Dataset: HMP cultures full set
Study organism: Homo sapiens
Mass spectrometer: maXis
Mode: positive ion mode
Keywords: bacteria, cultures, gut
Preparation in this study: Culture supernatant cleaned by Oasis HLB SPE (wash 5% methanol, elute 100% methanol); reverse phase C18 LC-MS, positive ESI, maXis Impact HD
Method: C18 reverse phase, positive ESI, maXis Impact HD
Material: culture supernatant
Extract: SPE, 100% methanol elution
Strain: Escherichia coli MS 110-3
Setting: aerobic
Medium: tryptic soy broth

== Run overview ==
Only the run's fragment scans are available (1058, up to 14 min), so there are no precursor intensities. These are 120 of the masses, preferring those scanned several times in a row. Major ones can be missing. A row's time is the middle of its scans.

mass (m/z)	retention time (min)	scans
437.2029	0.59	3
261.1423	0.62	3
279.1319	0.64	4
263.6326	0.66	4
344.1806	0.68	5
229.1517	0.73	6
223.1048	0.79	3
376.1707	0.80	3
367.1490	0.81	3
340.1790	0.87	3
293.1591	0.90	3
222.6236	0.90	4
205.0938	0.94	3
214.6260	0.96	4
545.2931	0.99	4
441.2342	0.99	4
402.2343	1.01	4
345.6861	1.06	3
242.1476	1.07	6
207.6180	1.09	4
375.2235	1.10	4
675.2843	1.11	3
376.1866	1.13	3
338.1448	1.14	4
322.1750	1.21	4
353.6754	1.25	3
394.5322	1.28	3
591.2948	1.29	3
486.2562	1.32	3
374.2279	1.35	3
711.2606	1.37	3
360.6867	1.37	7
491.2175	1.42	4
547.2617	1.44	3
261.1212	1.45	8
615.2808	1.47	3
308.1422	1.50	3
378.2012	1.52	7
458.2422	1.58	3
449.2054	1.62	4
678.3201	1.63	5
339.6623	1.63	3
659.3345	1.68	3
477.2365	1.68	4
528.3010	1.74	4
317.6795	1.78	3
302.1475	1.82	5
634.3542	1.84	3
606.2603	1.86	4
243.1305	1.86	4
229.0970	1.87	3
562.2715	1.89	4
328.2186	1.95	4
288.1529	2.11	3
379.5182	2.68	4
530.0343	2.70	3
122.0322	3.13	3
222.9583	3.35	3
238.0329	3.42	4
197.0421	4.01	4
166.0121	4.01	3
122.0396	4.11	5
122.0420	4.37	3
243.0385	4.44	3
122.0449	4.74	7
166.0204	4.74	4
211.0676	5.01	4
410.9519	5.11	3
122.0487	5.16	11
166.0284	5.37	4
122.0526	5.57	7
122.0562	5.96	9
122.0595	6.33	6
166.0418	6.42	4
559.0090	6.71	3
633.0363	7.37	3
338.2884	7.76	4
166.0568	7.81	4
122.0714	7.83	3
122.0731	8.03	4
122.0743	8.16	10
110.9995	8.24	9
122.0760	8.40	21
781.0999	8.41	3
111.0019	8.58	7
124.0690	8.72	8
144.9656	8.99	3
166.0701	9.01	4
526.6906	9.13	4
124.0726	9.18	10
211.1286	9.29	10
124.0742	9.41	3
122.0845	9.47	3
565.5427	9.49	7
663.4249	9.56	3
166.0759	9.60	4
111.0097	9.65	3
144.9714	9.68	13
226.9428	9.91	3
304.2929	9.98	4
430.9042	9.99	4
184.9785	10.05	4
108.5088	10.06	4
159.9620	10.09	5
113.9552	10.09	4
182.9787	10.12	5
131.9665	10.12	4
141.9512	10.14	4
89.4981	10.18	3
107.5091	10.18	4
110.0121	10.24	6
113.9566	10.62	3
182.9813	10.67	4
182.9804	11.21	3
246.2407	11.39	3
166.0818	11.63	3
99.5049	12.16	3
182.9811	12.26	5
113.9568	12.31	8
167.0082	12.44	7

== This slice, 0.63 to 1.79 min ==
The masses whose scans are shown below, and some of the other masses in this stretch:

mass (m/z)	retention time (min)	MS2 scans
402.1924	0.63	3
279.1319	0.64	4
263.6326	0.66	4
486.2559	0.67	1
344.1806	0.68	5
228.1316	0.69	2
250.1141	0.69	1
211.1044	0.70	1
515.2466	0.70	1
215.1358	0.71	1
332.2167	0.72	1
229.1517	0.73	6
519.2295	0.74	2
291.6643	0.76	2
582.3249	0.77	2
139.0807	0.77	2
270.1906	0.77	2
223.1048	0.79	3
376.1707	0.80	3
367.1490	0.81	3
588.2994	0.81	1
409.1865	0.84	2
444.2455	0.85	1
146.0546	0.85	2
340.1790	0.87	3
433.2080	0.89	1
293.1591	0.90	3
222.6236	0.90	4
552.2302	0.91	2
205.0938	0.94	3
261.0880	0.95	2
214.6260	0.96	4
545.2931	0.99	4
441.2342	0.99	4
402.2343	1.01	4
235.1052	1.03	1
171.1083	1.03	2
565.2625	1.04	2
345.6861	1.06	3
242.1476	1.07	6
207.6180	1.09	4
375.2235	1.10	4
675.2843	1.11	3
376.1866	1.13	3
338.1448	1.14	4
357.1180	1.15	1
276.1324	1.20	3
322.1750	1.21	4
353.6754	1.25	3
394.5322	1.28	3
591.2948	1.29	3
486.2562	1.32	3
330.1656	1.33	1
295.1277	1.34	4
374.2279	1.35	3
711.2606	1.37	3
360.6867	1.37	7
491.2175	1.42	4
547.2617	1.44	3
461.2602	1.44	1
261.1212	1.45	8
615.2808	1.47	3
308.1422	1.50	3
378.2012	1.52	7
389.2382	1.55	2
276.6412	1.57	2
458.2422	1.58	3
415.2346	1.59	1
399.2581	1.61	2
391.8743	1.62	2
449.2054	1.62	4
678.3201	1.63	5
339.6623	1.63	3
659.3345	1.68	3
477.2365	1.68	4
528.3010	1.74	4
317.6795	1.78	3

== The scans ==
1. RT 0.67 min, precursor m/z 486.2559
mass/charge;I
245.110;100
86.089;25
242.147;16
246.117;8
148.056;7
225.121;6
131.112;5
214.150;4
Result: The ion is C21H36N5O8+. Confidence 0.98.
Peaks: 246.117 C8H16N5O4+; 245.110 C5H17N4O7+; 242.147 C6H20N5O5+

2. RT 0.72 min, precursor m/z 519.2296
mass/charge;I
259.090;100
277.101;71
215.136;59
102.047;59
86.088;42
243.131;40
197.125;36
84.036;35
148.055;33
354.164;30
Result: Likely formula C21H34N4O11 ([M+H]+, ion C21H35N4O11+). Confidence 0.94. Class: Polypeptides.
Peaks: 354.164 C16H24N3O6+; 277.101 C10H17N2O7+; 259.090 C10H15N2O6+; 243.131 C11H19N2O4+; 197.125 C5H17N4O4+; 102.047 C8H6+•

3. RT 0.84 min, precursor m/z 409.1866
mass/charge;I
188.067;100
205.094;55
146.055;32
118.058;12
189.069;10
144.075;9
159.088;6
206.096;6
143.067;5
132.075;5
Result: The ion is C22H25N4O4+. Confidence 0.99.
Peaks: 205.094 C6H13N4O4+; 188.067 C6H10N3O4+; 159.088 C5H11N4O2+; 146.055 C4H8N3O3+

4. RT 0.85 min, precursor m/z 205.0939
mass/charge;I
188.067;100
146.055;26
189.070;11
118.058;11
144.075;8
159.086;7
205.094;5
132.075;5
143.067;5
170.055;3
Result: The ion is C6H13N4O4+. May be an in-source fragment. Confidence 0.91.
Peaks: 205.094 precursor; 188.067 C6H10N3O4+; 159.086 C5H11N4O2+; 146.055 C4H8N3O3+

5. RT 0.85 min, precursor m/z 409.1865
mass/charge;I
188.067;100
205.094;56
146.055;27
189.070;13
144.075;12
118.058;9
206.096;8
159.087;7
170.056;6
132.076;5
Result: The ion is C22H25N4O4+. Confidence 0.99. Class: Indoles and derivatives.
Peaks: 188.067 C6H10N3O4+; 170.056 C6H8N3O3+; 159.087 C5H11N4O2+; 146.055 C4H8N3O3+; 132.076 C4H10N3O2+

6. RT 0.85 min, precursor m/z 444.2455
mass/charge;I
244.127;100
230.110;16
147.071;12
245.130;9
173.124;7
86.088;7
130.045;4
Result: Likely formula C19H33N5O7 ([M+H]+, ion C19H34N5O7+). Confidence 0.98.
Chance of each structure for C19H33N5O7 [M+H]+: CCC(C)C(NC(=O)C(N)CO)C(=O)N1CCCC1C(=O)NC(CCC(N)=O)C(=O)O (in silico): 13%; CC(C)CC(NC(=O)C(N)CO)C(=O)N1CCCC1C(=O)NC(CCC(N)=O)C(=O)O (in silico): 6%; not listed: 81%
Peaks: 244.127 C10H18N3O4+

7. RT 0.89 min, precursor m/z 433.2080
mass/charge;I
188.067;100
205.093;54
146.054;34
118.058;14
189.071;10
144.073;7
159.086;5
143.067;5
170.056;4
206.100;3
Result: Likely formula C21H28N4O6 ([M+H]+, ion C21H29N4O6+). Confidence 0.96.
Peaks: 205.093 C6H13N4O4+; 188.067 C6H10N3O4+

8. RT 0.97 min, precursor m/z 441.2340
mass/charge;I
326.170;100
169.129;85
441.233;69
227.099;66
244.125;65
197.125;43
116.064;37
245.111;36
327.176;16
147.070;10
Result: Likely formula C20H32N4O7 ([M+H]+, ion C20H33N4O7+). Confidence 0.93.
Chance of each structure for C20H32N4O7 [M+H]+: CC(C)C(NC(=O)C1CCCN1)C(=O)NC(CCC(=O)O)C(=O)N1CCCC1C(=O)O (in silico): 14%; not listed: 86%
Peaks: 441.233 precursor; 326.170 C15H24N3O5+; 245.111 C10H17N2O5+; 227.099 C5H15N4O6+; 197.125 C5H17N4O4+

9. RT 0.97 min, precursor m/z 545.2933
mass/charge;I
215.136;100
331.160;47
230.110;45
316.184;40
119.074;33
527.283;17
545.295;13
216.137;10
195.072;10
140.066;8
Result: Likely formula C23H40N6O9 ([M+H]+, ion C23H41N6O9+). Confidence 0.94. Class: Carboxylic acids and derivatives.
Chance of each structure for C23H40N6O9 [M+H]+: CC(C)C(NC(=O)C1CCCN1C(=O)C(NC(=O)C(CCC(N)=O)NC(=O)C(N)C(C)O)C(C)O)C(=O)O (in silico): 22%; not listed: 78%
Peaks: 545.295 precursor; 527.283 C23H39N6O8+; 331.160 C13H23N4O6+; 195.072 C4H11N4O5+

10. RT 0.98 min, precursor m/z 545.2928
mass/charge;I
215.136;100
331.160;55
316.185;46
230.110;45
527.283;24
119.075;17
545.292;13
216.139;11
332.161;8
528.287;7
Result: Likely formula C23H40N6O9 ([M+H]+, ion C23H41N6O9+). Confidence 0.96. Class: Carboxylic acids and derivatives.
Chance of each structure for C23H40N6O9 [M+H]+: CC(C)C(NC(=O)C1CCCN1C(=O)C(NC(=O)C(CCC(N)=O)NC(=O)C(N)C(C)O)C(C)O)C(=O)O (in silico): 22%; not listed: 78%
Peaks: 545.292 precursor; 527.283 C23H39N6O8+; 331.160 C13H23N4O6+; 316.185 C14H26N3O5+

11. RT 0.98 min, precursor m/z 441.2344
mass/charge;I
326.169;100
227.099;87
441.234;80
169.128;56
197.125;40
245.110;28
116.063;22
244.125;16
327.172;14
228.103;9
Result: Likely formula C20H32N4O7 ([M+H]+, ion C20H33N4O7+). Confidence 0.93.
Chance of each structure for C20H32N4O7 [M+H]+: CC(C)C(NC(=O)C1CCCN1)C(=O)NC(CCC(=O)O)C(=O)N1CCCC1C(=O)O (in silico): 14%; not listed: 86%
Peaks: 441.234 precursor; 326.169 C15H24N3O5+; 245.110 C5H17N4O7+; 197.125 C5H17N4O4+

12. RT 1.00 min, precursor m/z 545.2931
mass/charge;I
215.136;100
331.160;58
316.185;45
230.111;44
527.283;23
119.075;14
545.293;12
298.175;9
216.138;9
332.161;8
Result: Likely formula C23H40N6O9 ([M+H]+, ion C23H41N6O9+). Confidence 0.97. Class: Carboxylic acids and derivatives.
Chance of each structure for C23H40N6O9 [M+H]+: CC(C)C(NC(=O)C1CCCN1C(=O)C(NC(=O)C(CCC(N)=O)NC(=O)C(N)C(C)O)C(C)O)C(=O)O (in silico): 22%; not listed: 78%
Peaks: 545.293 precursor; 527.283 C23H39N6O8+; 331.160 C13H23N4O6+; 316.185 C14H26N3O5+; 298.175 C14H24N3O4+

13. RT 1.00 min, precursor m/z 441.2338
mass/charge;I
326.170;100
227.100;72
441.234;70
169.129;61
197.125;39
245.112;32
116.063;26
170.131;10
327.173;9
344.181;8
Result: Likely formula C20H32N4O7 ([M+H]+, ion C20H33N4O7+). Confidence 0.94.
Chance of each structure for C20H32N4O7 [M+H]+: CC(C)C(NC(=O)C1CCCN1)C(=O)NC(CCC(=O)O)C(=O)N1CCCC1C(=O)O (in silico): 14%; not listed: 86%
Peaks: 441.234 precursor; 344.181 C15H26N3O6+; 326.170 C15H24N3O5+; 245.112 C10H17N2O5+; 197.125 C5H17N4O4+; 116.063 C9H8+•

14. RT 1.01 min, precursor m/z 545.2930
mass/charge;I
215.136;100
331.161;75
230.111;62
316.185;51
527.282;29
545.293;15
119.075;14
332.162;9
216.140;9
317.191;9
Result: Likely formula C23H40N6O9 ([M+H]+, ion C23H41N6O9+). Confidence 0.97.
Chance of each structure for C23H40N6O9 [M+H]+: CC(C)C(NC(=O)C1CCCN1C(=O)C(NC(=O)C(CCC(N)=O)NC(=O)C(N)C(C)O)C(C)O)C(=O)O (in silico): 22%; not listed: 78%
Peaks: 545.293 precursor; 527.282 C23H39N6O8+; 331.161 C13H23N4O6+; 316.185 C14H26N3O5+

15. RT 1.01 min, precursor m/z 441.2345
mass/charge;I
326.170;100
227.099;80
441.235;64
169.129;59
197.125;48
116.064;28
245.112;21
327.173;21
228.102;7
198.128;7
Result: Likely formula C20H32N4O7 ([M+H]+, ion C20H33N4O7+). Confidence 0.94.
Chance of each structure for C20H32N4O7 [M+H]+: CC(C)C(NC(=O)C1CCCN1)C(=O)NC(CCC(=O)O)C(=O)N1CCCC1C(=O)O (in silico): 14%; not listed: 86%
Peaks: 441.235 precursor; 326.170 C15H24N3O5+; 245.112 C10H17N2O5+; 197.125 C5H17N4O4+

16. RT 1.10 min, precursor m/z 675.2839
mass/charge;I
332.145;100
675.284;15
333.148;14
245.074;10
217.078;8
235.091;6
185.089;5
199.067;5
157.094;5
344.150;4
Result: Likely formula C27H42N6O14 ([M+H]+, ion C27H43N6O14+). Confidence 0.96. Class: Polypeptides.
Chance of each structure for C27H42N6O14 [M+H]+: CC(C)C(NC(=O)C(CC(=O)O)NC(=O)C(N)CCC(=O)O)C(=O)N1CCCC1C(=O)NC(CO)C(=O)NC(CCC(=O)O)C(=O)O (in silico): 11%; CC(C)C(NC(=O)C(CCC(=O)O)NC(=O)C(N)CC(=O)O)C(=O)N1CCCC1C(=O)NC(CO)C(=O)NC(CCC(=O)O)C(=O)O (in silico): 4%; not listed: 85%
Peaks: 675.284 precursor; 235.091 C8H15N2O6+

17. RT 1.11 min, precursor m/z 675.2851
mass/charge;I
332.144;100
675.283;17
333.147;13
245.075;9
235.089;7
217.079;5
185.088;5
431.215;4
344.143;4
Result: Likely formula C27H42N6O14 ([M+H]+, ion C27H43N6O14+). Confidence 0.98.

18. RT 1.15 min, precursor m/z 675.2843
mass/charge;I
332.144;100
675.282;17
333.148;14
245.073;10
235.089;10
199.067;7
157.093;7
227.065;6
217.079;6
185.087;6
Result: Likely formula C27H42N6O14 ([M+H]+, ion C27H43N6O14+). Confidence 0.98. Class: Polypeptides.
Peaks: 675.282 precursor; 245.073 C4H13N4O8+; 227.065 C9H11N2O5+

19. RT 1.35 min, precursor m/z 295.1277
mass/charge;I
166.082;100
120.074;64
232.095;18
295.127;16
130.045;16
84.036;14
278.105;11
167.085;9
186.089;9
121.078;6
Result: Likely formula C14H18N2O5 ([M+H]+, ion C14H19N2O5+). Confidence 0.99. Class: Carboxylic acids and derivatives.
Chance of each structure for C14H18N2O5 [M+H]+: Glutamylphenylalanine, NC(CCC(=O)NC(Cc1ccccc1)C(=O)O)C(=O)O: 25%; not listed: 75%
Peaks: 295.127 precursor; 232.095 C13H14NO3+

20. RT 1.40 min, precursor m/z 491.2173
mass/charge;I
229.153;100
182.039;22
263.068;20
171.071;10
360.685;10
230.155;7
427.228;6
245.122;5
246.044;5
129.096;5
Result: Likely formula C20H34N4O8S ([M+H]+, ion C20H35N4O8S+). Confidence 0.92. Class: Polypeptides.
Chance of each structure for C20H34N4O8S [M+H]+: CC(C)CC(NC(=O)C1CCCN1C(=O)C(CC(=O)O)NC(=O)C(N)CCS(C)=O)C(=O)O (in silico): 6%; CCC(C)C(NC(=O)C1CCCN1C(=O)C(CCS(C)=O)NC(=O)C(N)CC(=O)O)C(=O)O (in silico): 5%; not listed: 89%
Peaks: 246.044 C9H12NO5S+; 229.153 C11H21N2O3+; 182.039 C3H8N3O6+

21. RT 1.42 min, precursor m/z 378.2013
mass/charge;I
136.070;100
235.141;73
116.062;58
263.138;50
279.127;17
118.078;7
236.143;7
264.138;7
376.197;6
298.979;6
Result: Likely formula C19H27N3O5 ([M+H]+, ion C19H28N3O5+). Confidence 0.93.
Chance of each structure for C19H27N3O5 [M+H]+: Tyr-Val-Pro, CC(C)C(NC(=O)C(N)Cc1ccc(O)cc1)C(=O)N1CCCC1C(=O)O: 14%; Val-Tyr-Pro, CC(C)C(N)C(=O)NC(Cc1ccc(O)cc1)C(=O)N1CCCC1C(=O)O: 7%; not listed: 79%
Peaks: 264.138 C18H18NO+; 263.138 C14H19N2O3+; 136.070 C3H10N3O3+; 116.062 C9H8+•

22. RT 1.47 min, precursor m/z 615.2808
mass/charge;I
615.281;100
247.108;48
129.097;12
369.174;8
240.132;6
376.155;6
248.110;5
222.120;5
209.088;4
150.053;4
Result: Likely formula C26H42N6O9S ([M+H]+, ion C26H43N6O9S+). Confidence 0.93.
Chance of each structure for C26H42N6O9S [M+H]+: CSCCC(NC(=O)C1CCCN1C(=O)C(CCC(=O)O)NC(=O)C(CCCCN)NC(=O)C1CCC(=O)N1)C(=O)O (in silico): 23%; not listed: 77%
Peaks: 615.281 precursor; 247.108 C13H15N2O3+; 209.088 C5H13N4O5+

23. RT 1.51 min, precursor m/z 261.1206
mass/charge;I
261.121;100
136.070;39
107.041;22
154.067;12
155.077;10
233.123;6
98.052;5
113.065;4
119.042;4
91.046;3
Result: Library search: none. Tentative formulas, best first: C12H16F3N2O+ 0.14.

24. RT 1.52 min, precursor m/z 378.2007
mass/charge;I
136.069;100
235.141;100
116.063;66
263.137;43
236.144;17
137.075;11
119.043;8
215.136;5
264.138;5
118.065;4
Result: Likely formula C19H27N3O5 ([M+H]+, ion C19H28N3O5+).

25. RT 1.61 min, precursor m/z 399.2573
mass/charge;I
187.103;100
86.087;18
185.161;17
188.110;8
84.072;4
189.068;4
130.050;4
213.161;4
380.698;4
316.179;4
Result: Tentative composition C19H35N4O5+. This scan alone may not settle the call.

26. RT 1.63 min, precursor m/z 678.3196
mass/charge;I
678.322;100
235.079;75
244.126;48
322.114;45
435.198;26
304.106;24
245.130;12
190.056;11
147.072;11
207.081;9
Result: Tentative composition C29H44N9O10+. Confidence 0.84.

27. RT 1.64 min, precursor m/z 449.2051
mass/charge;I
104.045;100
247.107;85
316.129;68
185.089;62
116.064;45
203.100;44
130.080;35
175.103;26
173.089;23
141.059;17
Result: [M+H]+ of C18H32N4O7S; a weak lead is CSCCC(NC(=O)C(NC(=O)C(N)C(C)O)C(C)O)C(=O)N1CCCC1C(=O)O or something close to it. Confidence 0.56.
Peaks: 316.129 C16H18N3O4+

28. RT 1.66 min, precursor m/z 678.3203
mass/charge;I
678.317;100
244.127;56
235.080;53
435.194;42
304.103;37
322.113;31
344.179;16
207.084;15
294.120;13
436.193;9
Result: Tentative composition C29H44N9O10+. This scan alone may not settle the call. Confidence 0.82.
Peaks: 678.317 precursor; 235.080 C9H15O7+

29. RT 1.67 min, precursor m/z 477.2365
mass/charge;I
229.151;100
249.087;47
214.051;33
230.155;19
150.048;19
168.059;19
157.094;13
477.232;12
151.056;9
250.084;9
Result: Tentative composition C20H37N4O7S+. This scan alone may not settle the call.

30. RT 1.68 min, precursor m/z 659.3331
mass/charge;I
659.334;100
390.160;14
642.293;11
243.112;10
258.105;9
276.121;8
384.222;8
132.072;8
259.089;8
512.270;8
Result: Likely formula C27H46N8O11 ([M+H]+, ion C27H47N8O11+). This scan alone may not settle the call. Confidence 0.72.
Peaks: 659.334 precursor; 512.270 C23H38N5O8+; 258.105 C5H16N5O7+; 243.112 C14H15N2O2+

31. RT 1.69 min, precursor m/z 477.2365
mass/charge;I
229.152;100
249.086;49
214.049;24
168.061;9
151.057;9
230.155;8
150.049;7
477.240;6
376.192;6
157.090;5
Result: Likely formula C20H36N4O7S ([M+H]+, ion C20H37N4O7S+). Much of the strong signal is not assigned to this ion.

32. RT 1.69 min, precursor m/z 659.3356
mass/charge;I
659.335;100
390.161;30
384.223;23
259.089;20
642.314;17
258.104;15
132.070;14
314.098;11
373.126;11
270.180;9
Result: Likely formula C27H46N8O11 ([M+H]+, ion C27H47N8O11+). This scan alone may not settle the call. Confidence 0.86.
Peaks: 659.335 precursor; 390.161 C14H24N5O8+; 373.126 C15H21N2O9+; 270.180 C13H24N3O3+; 258.104 C5H16N5O7+

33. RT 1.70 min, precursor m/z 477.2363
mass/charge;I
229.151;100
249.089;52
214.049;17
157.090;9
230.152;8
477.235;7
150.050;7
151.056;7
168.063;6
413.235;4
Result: The ion is C20H37N4O7S+. This scan alone may not settle the call.

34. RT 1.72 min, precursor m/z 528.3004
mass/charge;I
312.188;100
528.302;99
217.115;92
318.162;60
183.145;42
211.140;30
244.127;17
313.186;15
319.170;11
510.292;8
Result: Likely formula C24H41N5O8 ([M+H]+, ion C24H42N5O8+). Confidence 0.94. Class: Polypeptides.
Chance of each structure for C24H41N5O8 [M+H]+: CCC(C)C(NC(=O)C1CCCN1)C(=O)NC(C(=O)N1CCCC1C(=O)NC(C(=O)O)C(C)O)C(C)O (in silico): 8%; CC(C)CC(NC(=O)C1CCCN1)C(=O)NC(C(=O)N1CCCC1C(=O)NC(C(=O)O)C(C)O)C(C)O (in silico): 5%; not listed: 87%
Peaks: 528.302 precursor; 510.292 C24H40N5O7+; 318.162 C8H24N5O8+; 312.188 C10H26N5O6+; 244.127 C10H18N3O4+; 211.140 C6H19N4O4+

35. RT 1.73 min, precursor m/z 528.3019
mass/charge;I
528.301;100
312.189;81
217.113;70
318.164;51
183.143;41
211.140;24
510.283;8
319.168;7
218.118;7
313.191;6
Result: Likely formula C24H41N5O8 ([M+H]+, ion C24H42N5O8+). Confidence 0.95. Class: Polypeptides.
Chance of each structure for C24H41N5O8 [M+H]+: CC(C)CC(NC(=O)C1CCCN1)C(=O)NC(C(=O)N1CCCC1C(=O)NC(C(=O)O)C(C)O)C(C)O (in silico): 13%; CCC(C)C(NC(=O)C1CCCN1)C(=O)NC(C(=O)N1CCCC1C(=O)NC(C(=O)O)C(C)O)C(C)O (in silico): 5%; not listed: 82%
Peaks: 528.301 precursor; 318.164 C13H24N3O6+; 211.140 C6H19N4O4+

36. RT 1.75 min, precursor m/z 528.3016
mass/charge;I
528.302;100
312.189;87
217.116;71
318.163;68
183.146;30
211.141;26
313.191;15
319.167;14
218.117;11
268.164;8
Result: Likely formula C24H41N5O8 ([M+H]+, ion C24H42N5O8+). Confidence 0.96. Class: Polypeptides.
Chance of each structure for C24H41N5O8 [M+H]+: CCC(C)C(NC(=O)C1CCCN1)C(=O)NC(C(=O)N1CCCC1C(=O)NC(C(=O)O)C(C)O)C(C)O (in silico): 8%; CC(C)CC(NC(=O)C1CCCN1)C(=O)NC(C(=O)N1CCCC1C(=O)NC(C(=O)O)C(C)O)C(C)O (in silico): 5%; not listed: 87%
Peaks: 528.302 precursor; 268.164 C13H22N3O3+; 211.141 C9H17N5O+•

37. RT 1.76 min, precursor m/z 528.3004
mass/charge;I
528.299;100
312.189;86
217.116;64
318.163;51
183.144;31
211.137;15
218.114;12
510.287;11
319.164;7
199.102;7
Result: Likely formula C24H41N5O8 ([M+H]+, ion C24H42N5O8+). Confidence 0.93. Class: Polypeptides.
Chance of each structure for C24H41N5O8 [M+H]+: CCC(C)C(NC(=O)C1CCCN1)C(=O)NC(C(=O)N1CCCC1C(=O)NC(C(=O)O)C(C)O)C(C)O (in silico): 8%; CC(C)CC(NC(=O)C1CCCN1)C(=O)NC(C(=O)N1CCCC1C(=O)NC(C(=O)O)C(C)O)C(C)O (in silico): 5%; not listed: 87%
Peaks: 528.299 precursor; 510.287 C24H40N5O7+; 199.102 C4H15N4O5+

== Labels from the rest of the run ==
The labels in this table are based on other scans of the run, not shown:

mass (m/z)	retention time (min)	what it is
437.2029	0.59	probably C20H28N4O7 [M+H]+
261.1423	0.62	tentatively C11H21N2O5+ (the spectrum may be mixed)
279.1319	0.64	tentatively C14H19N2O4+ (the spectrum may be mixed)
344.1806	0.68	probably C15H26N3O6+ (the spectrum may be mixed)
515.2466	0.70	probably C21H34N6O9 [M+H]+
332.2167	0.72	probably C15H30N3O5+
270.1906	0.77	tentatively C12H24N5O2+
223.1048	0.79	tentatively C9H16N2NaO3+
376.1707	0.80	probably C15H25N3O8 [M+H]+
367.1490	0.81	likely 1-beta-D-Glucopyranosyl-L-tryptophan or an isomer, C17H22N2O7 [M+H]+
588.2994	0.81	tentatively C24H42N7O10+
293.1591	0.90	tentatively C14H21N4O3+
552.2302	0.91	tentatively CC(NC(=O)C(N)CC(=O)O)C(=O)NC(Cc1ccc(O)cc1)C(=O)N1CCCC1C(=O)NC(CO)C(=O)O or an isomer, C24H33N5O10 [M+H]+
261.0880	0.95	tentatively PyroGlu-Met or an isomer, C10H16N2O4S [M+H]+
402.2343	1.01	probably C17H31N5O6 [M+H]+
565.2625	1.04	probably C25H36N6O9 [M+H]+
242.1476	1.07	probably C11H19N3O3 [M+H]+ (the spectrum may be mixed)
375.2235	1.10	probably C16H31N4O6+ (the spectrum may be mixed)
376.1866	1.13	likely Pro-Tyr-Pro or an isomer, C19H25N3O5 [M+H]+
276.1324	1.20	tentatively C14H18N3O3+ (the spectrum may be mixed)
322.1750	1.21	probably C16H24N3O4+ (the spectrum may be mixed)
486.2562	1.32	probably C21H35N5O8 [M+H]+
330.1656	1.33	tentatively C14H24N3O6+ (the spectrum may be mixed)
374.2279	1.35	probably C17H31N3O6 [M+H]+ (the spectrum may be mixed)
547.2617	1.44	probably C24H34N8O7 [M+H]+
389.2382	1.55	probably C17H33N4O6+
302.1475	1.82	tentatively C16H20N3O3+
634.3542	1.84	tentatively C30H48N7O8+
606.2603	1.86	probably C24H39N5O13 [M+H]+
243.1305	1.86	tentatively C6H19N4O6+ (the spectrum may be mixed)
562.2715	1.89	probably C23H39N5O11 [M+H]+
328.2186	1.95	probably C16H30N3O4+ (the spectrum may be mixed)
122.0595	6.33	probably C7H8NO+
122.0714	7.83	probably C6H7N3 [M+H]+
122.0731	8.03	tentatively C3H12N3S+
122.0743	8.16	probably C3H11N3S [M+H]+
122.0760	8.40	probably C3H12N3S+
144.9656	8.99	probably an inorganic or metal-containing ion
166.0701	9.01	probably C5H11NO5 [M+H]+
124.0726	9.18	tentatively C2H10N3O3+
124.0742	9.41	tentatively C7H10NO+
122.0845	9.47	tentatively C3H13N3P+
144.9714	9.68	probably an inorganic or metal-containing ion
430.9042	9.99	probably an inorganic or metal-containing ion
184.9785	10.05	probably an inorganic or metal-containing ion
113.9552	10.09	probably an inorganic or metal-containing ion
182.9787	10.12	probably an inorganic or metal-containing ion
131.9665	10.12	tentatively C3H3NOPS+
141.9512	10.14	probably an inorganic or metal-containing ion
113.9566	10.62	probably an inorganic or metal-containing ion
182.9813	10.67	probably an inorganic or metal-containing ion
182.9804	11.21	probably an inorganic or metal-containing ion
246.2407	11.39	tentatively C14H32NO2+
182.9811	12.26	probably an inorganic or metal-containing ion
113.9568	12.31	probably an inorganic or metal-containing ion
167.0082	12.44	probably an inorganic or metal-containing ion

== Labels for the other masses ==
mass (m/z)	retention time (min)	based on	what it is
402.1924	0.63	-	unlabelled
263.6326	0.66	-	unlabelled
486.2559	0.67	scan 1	C21H36N5O8+
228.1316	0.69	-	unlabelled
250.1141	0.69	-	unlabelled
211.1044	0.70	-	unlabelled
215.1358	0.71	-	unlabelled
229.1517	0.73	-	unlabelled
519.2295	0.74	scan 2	probably C21H34N4O11 [M+H]+
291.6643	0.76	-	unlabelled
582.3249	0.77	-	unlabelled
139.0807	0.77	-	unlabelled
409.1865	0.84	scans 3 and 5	C22H25N4O4+
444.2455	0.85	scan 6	probably C19H33N5O7 [M+H]+
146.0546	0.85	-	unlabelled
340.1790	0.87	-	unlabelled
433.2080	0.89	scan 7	probably C21H28N4O6 [M+H]+
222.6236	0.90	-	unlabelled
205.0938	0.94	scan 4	probably C6H13N4O4+
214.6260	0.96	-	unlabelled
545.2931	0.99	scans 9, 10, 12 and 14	probably C23H40N6O9 [M+H]+
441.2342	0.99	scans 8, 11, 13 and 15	probably C20H32N4O7 [M+H]+
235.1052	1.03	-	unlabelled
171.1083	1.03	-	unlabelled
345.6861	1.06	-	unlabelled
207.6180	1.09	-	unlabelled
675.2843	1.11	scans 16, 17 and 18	probably C27H42N6O14 [M+H]+
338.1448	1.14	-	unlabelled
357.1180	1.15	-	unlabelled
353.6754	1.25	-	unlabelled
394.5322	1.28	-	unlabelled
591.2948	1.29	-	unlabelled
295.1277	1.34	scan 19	probably C14H18N2O5 [M+H]+
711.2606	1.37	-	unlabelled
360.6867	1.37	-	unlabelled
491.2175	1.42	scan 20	probably C20H34N4O8S [M+H]+
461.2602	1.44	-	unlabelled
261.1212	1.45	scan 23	unlabelled
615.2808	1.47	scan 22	probably C26H42N6O9S [M+H]+
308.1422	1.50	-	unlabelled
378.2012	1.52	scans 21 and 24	probably C19H27N3O5 [M+H]+
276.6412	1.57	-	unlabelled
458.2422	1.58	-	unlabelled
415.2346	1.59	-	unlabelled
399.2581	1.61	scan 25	tentatively C19H35N4O5+
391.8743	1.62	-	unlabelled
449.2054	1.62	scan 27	tentatively CSCCC(NC(=O)C(NC(=O)C(N)C(C)O)C(C)O)C(=O)N1CCCC1C(=O)O or an isomer, C18H32N4O7S [M+H]+
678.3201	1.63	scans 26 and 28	tentatively C29H44N9O10+
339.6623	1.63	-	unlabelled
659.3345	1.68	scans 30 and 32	probably C27H46N8O11 [M+H]+
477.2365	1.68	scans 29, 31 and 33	probably C20H36N4O7S [M+H]+ (the spectrum may be mixed)
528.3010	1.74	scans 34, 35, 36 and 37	probably C24H41N5O8 [M+H]+
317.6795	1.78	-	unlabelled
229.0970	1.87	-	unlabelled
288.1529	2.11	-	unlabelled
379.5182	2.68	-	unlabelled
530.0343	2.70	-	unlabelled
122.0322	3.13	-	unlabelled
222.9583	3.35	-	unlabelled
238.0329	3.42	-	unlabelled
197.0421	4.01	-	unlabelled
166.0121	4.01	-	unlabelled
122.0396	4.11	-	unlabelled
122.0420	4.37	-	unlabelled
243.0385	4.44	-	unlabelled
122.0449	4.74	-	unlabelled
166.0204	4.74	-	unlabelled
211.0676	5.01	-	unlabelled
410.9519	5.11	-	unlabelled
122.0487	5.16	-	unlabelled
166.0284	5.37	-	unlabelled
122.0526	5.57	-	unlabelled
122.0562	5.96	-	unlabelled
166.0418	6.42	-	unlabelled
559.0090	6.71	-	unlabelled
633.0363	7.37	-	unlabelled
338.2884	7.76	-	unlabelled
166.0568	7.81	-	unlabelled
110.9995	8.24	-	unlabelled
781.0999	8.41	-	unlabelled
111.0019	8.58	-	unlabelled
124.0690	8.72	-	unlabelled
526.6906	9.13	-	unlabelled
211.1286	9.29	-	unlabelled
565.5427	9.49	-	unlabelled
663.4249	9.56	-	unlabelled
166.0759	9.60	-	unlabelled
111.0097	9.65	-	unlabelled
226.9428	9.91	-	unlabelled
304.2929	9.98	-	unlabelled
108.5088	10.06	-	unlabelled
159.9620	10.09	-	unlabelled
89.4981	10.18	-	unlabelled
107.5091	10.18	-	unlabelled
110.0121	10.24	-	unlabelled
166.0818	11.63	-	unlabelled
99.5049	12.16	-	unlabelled